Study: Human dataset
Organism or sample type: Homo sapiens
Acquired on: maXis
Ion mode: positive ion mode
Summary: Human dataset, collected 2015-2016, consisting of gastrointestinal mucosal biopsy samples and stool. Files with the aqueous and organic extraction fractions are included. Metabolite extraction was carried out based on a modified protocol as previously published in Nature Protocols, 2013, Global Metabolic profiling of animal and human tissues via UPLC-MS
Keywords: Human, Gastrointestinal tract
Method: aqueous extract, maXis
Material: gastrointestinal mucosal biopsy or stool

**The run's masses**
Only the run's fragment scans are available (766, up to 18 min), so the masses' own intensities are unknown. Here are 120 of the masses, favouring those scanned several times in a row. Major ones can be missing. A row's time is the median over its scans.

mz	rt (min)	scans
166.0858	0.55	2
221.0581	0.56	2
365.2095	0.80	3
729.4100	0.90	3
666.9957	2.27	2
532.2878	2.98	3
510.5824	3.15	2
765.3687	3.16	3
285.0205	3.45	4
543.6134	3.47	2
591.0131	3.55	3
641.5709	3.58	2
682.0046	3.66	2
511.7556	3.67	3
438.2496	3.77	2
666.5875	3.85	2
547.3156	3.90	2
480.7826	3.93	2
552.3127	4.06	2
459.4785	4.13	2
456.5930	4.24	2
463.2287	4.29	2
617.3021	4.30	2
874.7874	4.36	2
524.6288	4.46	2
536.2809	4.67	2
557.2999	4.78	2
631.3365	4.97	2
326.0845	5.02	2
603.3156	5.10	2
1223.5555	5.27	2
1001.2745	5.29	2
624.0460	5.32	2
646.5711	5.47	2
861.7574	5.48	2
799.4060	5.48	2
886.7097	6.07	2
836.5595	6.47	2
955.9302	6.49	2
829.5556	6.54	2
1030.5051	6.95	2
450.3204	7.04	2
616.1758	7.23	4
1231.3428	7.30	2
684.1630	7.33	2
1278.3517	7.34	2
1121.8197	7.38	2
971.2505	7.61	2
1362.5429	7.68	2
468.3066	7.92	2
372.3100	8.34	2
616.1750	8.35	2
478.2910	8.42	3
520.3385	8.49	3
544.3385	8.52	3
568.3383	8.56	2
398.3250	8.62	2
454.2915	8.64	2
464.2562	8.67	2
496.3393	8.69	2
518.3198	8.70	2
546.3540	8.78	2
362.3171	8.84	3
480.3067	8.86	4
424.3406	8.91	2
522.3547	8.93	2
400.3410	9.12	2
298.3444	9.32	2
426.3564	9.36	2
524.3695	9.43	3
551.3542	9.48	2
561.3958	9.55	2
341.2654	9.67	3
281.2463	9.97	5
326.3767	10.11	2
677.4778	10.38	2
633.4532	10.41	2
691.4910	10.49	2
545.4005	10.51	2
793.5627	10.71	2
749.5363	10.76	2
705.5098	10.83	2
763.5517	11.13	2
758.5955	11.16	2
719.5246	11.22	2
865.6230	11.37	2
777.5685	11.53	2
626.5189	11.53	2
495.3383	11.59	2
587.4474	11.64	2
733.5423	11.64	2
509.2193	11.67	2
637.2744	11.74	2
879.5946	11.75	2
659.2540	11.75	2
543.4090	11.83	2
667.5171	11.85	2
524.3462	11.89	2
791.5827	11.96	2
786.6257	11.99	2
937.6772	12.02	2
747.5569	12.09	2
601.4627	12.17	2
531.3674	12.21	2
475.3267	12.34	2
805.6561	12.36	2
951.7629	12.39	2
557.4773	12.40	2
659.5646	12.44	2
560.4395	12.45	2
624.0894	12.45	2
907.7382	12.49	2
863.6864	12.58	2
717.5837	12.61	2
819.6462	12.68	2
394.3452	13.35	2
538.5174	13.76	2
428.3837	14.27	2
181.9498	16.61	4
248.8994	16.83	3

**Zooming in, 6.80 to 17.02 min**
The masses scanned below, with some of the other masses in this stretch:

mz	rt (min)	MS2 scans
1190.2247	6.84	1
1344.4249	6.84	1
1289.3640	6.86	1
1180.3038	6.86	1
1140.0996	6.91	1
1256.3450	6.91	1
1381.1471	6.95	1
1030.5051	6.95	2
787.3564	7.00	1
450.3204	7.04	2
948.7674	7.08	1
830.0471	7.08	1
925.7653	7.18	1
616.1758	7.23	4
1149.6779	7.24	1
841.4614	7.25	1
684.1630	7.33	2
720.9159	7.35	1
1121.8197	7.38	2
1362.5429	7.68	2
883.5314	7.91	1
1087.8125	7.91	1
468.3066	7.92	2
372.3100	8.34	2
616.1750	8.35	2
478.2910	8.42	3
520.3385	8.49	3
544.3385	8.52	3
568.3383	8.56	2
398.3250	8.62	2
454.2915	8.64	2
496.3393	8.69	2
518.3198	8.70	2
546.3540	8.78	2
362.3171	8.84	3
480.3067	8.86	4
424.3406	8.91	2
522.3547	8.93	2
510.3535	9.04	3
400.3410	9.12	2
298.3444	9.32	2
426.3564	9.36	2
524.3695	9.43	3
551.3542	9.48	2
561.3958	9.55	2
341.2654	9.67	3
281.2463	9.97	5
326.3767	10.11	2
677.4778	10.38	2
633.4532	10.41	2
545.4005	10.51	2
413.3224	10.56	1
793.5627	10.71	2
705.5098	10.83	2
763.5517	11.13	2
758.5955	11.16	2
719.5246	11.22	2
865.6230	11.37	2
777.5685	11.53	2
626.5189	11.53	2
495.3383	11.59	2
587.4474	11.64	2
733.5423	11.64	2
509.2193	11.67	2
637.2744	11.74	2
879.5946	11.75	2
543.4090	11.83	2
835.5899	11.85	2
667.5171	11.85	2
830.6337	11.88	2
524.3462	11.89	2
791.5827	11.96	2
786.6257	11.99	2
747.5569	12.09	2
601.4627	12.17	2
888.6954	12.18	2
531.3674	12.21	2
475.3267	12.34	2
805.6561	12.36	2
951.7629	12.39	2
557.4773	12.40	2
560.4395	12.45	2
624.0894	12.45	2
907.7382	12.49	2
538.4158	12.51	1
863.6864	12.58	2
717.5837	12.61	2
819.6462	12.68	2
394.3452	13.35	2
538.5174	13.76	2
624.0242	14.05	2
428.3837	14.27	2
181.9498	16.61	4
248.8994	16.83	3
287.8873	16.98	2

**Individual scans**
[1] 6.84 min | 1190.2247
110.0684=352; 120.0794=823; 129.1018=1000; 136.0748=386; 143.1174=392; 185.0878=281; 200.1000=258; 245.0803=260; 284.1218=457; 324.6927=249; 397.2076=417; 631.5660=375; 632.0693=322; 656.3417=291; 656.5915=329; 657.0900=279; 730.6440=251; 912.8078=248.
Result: Not annotated.

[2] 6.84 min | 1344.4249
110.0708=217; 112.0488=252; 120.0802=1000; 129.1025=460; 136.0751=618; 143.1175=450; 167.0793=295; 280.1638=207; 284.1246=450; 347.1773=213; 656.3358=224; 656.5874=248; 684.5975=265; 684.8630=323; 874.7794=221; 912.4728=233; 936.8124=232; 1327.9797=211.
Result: Fragments with one fitting formula: 120.0802 C8H10N+.

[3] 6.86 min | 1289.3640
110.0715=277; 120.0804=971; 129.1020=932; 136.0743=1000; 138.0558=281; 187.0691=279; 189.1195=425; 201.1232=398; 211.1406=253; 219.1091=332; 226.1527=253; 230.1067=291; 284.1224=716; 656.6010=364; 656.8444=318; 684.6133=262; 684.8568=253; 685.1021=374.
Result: Fragments with one fitting formula: 138.0558 C7H8NO2+, 120.0804 C8H10N+.

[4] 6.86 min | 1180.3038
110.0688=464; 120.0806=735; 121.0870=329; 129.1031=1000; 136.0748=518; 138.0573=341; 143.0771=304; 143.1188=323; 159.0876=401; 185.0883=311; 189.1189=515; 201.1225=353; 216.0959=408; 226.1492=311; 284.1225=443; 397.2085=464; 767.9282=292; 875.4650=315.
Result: Fragments with one fitting formula: 143.1188 C7H15N2O+, 120.0806 C8H10N+.

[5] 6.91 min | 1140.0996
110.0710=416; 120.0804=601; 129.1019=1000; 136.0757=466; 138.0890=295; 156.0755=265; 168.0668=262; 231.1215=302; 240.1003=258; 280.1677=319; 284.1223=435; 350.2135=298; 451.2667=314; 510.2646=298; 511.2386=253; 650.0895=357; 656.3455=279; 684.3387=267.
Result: Fragments with one fitting formula: 120.0804 C8H10N+.

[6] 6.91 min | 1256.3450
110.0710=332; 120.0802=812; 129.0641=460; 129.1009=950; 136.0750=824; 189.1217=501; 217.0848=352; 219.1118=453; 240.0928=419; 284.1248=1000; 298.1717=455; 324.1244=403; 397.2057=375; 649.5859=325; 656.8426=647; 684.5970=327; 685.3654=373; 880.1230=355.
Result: Fragments with one fitting formula: 120.0802 C8H10N+.

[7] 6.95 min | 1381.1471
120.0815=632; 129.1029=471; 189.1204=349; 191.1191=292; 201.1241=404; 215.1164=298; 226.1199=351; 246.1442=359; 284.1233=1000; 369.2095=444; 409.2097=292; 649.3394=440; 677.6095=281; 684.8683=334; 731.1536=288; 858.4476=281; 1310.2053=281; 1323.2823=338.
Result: Fragments with one fitting formula: 120.0815 C8H10N+.

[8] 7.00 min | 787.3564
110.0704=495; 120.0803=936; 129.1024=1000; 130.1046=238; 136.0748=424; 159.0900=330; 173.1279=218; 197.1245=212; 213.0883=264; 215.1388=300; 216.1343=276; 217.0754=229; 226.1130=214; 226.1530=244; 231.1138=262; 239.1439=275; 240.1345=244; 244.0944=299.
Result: Fragments with one fitting formula: 120.0803 C8H10N+.

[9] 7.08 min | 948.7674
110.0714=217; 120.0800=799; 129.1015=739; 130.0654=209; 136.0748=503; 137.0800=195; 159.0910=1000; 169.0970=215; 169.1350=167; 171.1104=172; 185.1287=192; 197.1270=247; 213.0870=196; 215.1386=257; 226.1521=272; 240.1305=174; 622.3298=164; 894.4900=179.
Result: Fragments with one fitting formula: 130.0654 C9H8N+.

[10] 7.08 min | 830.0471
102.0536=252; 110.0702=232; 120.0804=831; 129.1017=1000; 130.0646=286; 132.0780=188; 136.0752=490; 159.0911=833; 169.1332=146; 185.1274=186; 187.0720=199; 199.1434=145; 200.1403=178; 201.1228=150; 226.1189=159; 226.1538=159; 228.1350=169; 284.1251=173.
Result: Fragments with one fitting formula: 130.0646 C9H8N+, 120.0804 C8H10N+, 102.0536 C4H8NO2+.

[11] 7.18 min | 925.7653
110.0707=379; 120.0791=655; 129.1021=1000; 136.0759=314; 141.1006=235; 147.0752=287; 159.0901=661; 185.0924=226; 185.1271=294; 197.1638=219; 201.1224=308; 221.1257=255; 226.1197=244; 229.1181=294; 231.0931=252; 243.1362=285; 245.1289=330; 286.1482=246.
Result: Fragments with one fitting formula: 147.0752 C5H11N2O3+.

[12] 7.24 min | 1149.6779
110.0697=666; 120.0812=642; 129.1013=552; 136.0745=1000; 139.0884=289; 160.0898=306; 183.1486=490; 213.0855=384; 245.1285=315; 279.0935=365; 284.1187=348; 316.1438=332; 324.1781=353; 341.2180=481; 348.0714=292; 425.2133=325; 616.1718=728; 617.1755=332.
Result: Fragments with one fitting formula: 120.0812 C8H10N+.

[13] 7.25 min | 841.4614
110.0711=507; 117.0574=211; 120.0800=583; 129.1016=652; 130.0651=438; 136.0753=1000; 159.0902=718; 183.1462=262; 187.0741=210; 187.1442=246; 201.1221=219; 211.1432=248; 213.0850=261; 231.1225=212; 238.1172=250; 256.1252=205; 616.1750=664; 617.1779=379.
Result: Fragments with one fitting formula: 130.0651 C9H8N+.

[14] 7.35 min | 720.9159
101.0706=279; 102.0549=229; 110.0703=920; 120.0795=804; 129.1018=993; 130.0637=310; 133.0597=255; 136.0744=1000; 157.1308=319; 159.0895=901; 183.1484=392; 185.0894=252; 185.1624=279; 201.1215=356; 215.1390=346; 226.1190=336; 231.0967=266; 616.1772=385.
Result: Fragments with one fitting formula: 102.0549 C4H8NO2+, 101.0706 C4H9N2O+.

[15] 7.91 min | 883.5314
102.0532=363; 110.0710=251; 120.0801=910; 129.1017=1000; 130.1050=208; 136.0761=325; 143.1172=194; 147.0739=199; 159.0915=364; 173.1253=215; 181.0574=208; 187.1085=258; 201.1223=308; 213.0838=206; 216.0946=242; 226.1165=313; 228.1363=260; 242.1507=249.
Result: Fragments with one fitting formula: 136.0761 C8H10NO+, 120.0801 C8H10N+.

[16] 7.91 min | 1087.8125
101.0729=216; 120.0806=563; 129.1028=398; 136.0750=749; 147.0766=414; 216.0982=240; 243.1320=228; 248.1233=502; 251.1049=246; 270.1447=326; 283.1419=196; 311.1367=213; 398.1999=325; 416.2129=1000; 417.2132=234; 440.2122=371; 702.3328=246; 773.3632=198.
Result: Fragments with one fitting formula: 120.0806 C8H10N+.

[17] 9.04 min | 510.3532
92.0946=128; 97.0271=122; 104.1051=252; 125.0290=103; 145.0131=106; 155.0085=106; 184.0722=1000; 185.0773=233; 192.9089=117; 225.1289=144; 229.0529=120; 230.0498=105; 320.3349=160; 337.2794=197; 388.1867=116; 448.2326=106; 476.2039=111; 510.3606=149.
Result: Tentative composition C25H53NO7P+.

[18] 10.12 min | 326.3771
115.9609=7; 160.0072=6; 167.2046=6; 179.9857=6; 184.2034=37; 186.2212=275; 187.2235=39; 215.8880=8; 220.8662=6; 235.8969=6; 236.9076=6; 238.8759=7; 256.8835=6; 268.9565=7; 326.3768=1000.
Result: [M]+ of C22H48N; a weak lead is Didecyl-dimethylammonium, CCCCCCCCCC[N+](C)(C)CCCCCCCCCC or something close to it. Estimated probability 0.54. Class: Organonitrogen compounds. A better scan would help confirm this.
Assigned peaks:
m/z 326.3768 precursor
m/z 186.2212 C12H28N+

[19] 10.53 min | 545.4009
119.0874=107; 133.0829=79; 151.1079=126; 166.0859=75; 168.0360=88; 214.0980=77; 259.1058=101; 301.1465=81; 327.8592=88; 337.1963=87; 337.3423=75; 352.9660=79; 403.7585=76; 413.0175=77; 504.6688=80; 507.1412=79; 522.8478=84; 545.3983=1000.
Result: Tentative composition C28H58NaO8+. This ion alone may not settle the call.

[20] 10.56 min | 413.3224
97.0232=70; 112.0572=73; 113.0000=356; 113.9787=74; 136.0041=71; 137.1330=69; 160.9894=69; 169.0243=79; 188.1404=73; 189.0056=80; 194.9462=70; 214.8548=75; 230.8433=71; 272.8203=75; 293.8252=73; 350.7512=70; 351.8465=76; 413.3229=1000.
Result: Fragments with one fitting formula: 137.1330 C10H17+.

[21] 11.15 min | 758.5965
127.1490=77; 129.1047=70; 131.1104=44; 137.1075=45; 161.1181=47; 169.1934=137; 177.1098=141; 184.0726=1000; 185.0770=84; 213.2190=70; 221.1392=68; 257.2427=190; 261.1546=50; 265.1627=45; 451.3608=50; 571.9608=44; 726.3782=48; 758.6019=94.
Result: Fragments with one fitting formula: 169.1934 C12H25+, 127.1490 C9H19+.

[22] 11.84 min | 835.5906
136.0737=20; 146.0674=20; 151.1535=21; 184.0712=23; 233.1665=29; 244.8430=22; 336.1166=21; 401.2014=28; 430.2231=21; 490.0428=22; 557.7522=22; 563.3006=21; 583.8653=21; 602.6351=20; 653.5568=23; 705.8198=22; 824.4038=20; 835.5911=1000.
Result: Tentative composition C47H84N2O8P+.
Assigned peaks:
m/z 835.5911 precursor
m/z 184.0712 C5H15NO4P+

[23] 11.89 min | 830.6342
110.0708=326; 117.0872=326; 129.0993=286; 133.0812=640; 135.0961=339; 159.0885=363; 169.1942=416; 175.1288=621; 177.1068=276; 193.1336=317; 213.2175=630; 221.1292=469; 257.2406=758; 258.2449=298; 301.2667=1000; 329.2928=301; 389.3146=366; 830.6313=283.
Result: Tentative composition C45H89N3O8P+. This ion alone may not settle the call. Estimated probability 0.59.
Assigned peaks:
m/z 830.6313 precursor
m/z 329.2928 C22H37N2+
m/z 169.1942 C12H25+
m/z 110.0708 C5H8N3+

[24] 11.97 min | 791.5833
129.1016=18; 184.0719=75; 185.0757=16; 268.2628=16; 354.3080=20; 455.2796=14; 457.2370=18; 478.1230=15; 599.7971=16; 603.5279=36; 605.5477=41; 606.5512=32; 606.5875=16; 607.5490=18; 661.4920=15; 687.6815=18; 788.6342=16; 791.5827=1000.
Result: Tentative composition C46H81NO7P+. The selected precursor is its M+1 isotope peak.

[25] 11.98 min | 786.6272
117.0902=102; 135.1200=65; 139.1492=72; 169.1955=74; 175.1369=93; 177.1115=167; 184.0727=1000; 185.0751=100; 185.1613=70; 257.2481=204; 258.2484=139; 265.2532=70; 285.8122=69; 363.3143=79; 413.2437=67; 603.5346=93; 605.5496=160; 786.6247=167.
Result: Fragments with one fitting formula: 169.1955 C12H25+.

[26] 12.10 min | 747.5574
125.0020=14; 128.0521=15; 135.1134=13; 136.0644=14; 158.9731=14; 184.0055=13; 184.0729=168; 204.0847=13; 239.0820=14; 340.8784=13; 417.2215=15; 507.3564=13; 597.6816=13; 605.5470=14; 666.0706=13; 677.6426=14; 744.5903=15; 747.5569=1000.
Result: Tentatively the lipid PC 32:2 (C40H76NO8P, [M+NH4]+). A better scan would help confirm this. Estimated probability 0.57.
Assigned peaks:
m/z 747.5569 precursor
m/z 507.3564 C25H52N2O6P+
m/z 204.0847 C8H14NO5+
m/z 184.0729 C5H15NO4P+
m/z 135.1134 C5H15N2O2+

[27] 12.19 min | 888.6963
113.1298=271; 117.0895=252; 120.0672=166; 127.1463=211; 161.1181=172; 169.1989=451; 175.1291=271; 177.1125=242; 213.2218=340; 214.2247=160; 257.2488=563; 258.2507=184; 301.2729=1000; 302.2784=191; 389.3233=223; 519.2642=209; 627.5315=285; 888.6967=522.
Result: Not annotated.

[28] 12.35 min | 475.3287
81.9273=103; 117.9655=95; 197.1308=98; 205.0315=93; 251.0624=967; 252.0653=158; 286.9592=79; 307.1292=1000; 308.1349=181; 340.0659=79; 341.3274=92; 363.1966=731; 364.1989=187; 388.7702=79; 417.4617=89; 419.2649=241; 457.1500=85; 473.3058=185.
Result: Neutral losses: C4H8 to 419.2649.

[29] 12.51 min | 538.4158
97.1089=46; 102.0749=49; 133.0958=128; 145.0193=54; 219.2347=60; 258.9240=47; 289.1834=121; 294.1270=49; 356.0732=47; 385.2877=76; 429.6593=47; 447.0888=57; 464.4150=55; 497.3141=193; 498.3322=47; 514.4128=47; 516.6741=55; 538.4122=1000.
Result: Neutral losses: C2H2O3 to 464.4150. Fragments with one fitting formula: 133.0958 C5H13N2O2+.

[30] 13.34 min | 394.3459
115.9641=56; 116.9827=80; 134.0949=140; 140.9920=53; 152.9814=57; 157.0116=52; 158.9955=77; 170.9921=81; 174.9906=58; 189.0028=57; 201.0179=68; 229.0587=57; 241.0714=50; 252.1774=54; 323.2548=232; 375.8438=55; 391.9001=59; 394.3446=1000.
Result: Tentative composition C28H44N+.

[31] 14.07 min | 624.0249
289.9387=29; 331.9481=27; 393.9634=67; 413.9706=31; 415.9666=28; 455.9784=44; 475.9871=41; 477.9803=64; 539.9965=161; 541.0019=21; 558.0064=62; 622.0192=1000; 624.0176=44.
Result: Reads as inorganic or metal-containing ion. A better scan would help confirm this. Estimated probability 0.73.

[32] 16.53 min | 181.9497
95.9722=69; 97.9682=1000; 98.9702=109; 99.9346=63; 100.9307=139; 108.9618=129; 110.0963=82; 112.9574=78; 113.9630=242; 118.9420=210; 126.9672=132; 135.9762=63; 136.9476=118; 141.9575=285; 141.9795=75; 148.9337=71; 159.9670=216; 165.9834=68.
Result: Reads as inorganic or metal-containing ion. Estimated probability 0.80.

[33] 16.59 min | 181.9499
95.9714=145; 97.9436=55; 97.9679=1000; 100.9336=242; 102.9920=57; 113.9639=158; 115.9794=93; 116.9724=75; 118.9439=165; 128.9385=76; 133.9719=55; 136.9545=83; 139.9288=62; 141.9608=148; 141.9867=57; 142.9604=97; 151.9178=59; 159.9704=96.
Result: Reads as inorganic or metal-containing ion. Estimated probability 0.80.

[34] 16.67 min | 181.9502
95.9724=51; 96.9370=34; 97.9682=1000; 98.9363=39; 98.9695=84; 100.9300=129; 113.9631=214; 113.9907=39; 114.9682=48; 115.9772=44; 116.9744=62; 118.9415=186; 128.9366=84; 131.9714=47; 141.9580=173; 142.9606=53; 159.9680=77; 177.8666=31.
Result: Reads as inorganic or metal-containing ion. Estimated probability 0.80.

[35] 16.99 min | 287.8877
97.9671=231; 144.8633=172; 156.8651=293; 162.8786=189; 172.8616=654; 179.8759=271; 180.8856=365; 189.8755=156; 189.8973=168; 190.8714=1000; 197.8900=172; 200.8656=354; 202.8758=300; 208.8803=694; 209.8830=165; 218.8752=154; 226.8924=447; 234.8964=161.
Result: Reads as inorganic or metal-containing ion. A better scan would help confirm this. Estimated probability 0.78.

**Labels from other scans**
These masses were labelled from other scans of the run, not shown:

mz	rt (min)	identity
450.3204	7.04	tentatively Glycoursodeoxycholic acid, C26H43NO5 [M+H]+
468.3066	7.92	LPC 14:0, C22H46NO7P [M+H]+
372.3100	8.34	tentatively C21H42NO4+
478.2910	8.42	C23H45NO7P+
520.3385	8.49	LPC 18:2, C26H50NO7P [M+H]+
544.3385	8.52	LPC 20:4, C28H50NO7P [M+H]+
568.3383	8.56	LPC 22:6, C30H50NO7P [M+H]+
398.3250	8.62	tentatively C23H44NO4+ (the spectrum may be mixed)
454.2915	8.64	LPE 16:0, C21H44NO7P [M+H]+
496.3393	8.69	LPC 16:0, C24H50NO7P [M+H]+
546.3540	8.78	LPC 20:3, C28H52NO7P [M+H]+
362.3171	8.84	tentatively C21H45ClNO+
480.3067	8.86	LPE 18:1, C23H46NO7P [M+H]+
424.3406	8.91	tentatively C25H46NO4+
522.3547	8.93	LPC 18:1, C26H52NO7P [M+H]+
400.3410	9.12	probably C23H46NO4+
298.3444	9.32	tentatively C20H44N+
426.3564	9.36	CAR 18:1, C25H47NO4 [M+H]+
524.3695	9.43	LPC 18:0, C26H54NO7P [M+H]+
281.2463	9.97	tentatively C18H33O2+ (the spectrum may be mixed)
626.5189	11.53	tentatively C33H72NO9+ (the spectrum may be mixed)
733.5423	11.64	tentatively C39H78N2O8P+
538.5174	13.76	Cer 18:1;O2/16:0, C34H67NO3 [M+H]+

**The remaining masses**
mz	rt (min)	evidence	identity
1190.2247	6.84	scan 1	unlabelled
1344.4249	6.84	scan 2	unlabelled
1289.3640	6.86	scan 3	unlabelled
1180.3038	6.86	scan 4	unlabelled
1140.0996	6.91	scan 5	unlabelled
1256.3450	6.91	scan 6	unlabelled
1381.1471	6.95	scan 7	unlabelled
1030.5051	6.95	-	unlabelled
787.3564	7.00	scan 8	unlabelled
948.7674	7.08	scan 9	unlabelled
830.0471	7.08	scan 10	unlabelled
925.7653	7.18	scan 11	unlabelled
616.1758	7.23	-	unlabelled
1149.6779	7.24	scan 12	unlabelled
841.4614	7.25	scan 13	unlabelled
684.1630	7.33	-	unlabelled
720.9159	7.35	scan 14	unlabelled
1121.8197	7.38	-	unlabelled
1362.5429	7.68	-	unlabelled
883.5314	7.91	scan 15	unlabelled
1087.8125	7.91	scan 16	unlabelled
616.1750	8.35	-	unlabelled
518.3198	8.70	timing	probably [M+Na]+ of the molecule that gives 496.3393 (LPC 16:0)
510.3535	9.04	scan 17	tentatively C25H53NO7P+
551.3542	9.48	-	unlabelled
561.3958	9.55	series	likely a PEG-type polymer or detergent, in a series with steps of C2H4O
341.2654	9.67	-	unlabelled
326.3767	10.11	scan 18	tentatively Didecyl-dimethylammonium or an isomer, C22H48N [M]+, usually a lab contaminant
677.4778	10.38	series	likely a PEG-type polymer or detergent, in a series with steps of C2H4O
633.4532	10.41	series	likely a PEG-type polymer or detergent, in a series with steps of C2H4O
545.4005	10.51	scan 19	tentatively C28H58NaO8+, in a PEG-type series, so probably a contaminant
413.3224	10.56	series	likely a PEG-type polymer or detergent, in a series with steps of C2H4O
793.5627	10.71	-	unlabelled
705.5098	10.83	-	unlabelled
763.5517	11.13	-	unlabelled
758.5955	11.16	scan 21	unlabelled
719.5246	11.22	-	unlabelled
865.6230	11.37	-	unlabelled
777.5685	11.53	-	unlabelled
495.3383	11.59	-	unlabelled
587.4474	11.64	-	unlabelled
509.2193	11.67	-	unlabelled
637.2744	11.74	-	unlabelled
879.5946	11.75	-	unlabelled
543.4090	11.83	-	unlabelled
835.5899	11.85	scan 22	tentatively C47H84N2O8P+
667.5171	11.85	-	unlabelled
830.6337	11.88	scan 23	tentatively C45H89N3O8P+
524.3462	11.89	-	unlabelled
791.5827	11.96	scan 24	perhaps an isotope peak of C46H81NO7P+
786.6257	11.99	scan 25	unlabelled
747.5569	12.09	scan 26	tentatively PC 32:2, C40H76NO8P [M+NH4]+
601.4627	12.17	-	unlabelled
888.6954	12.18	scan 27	unlabelled
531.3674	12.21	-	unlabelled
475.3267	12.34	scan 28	unlabelled
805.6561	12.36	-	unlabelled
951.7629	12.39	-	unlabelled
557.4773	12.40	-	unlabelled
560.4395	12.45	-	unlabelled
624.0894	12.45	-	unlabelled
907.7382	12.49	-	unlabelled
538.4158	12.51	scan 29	unlabelled
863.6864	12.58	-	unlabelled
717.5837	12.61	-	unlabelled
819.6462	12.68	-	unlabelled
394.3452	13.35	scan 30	tentatively C28H44N+
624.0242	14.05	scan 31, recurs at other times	probably an inorganic or metal-containing ion (perhaps background, or a peak's tail)
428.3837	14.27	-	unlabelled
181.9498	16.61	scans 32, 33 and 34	probably an inorganic or metal-containing ion
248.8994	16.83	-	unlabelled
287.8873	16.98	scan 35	probably an inorganic or metal-containing ion

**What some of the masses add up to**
- At 8.69 min, 2 masses probably come from one molecule, LPC 16:0 (C24H50NO7P): 496.3393 [M+H]+ and 518.3198 [M+Na]+.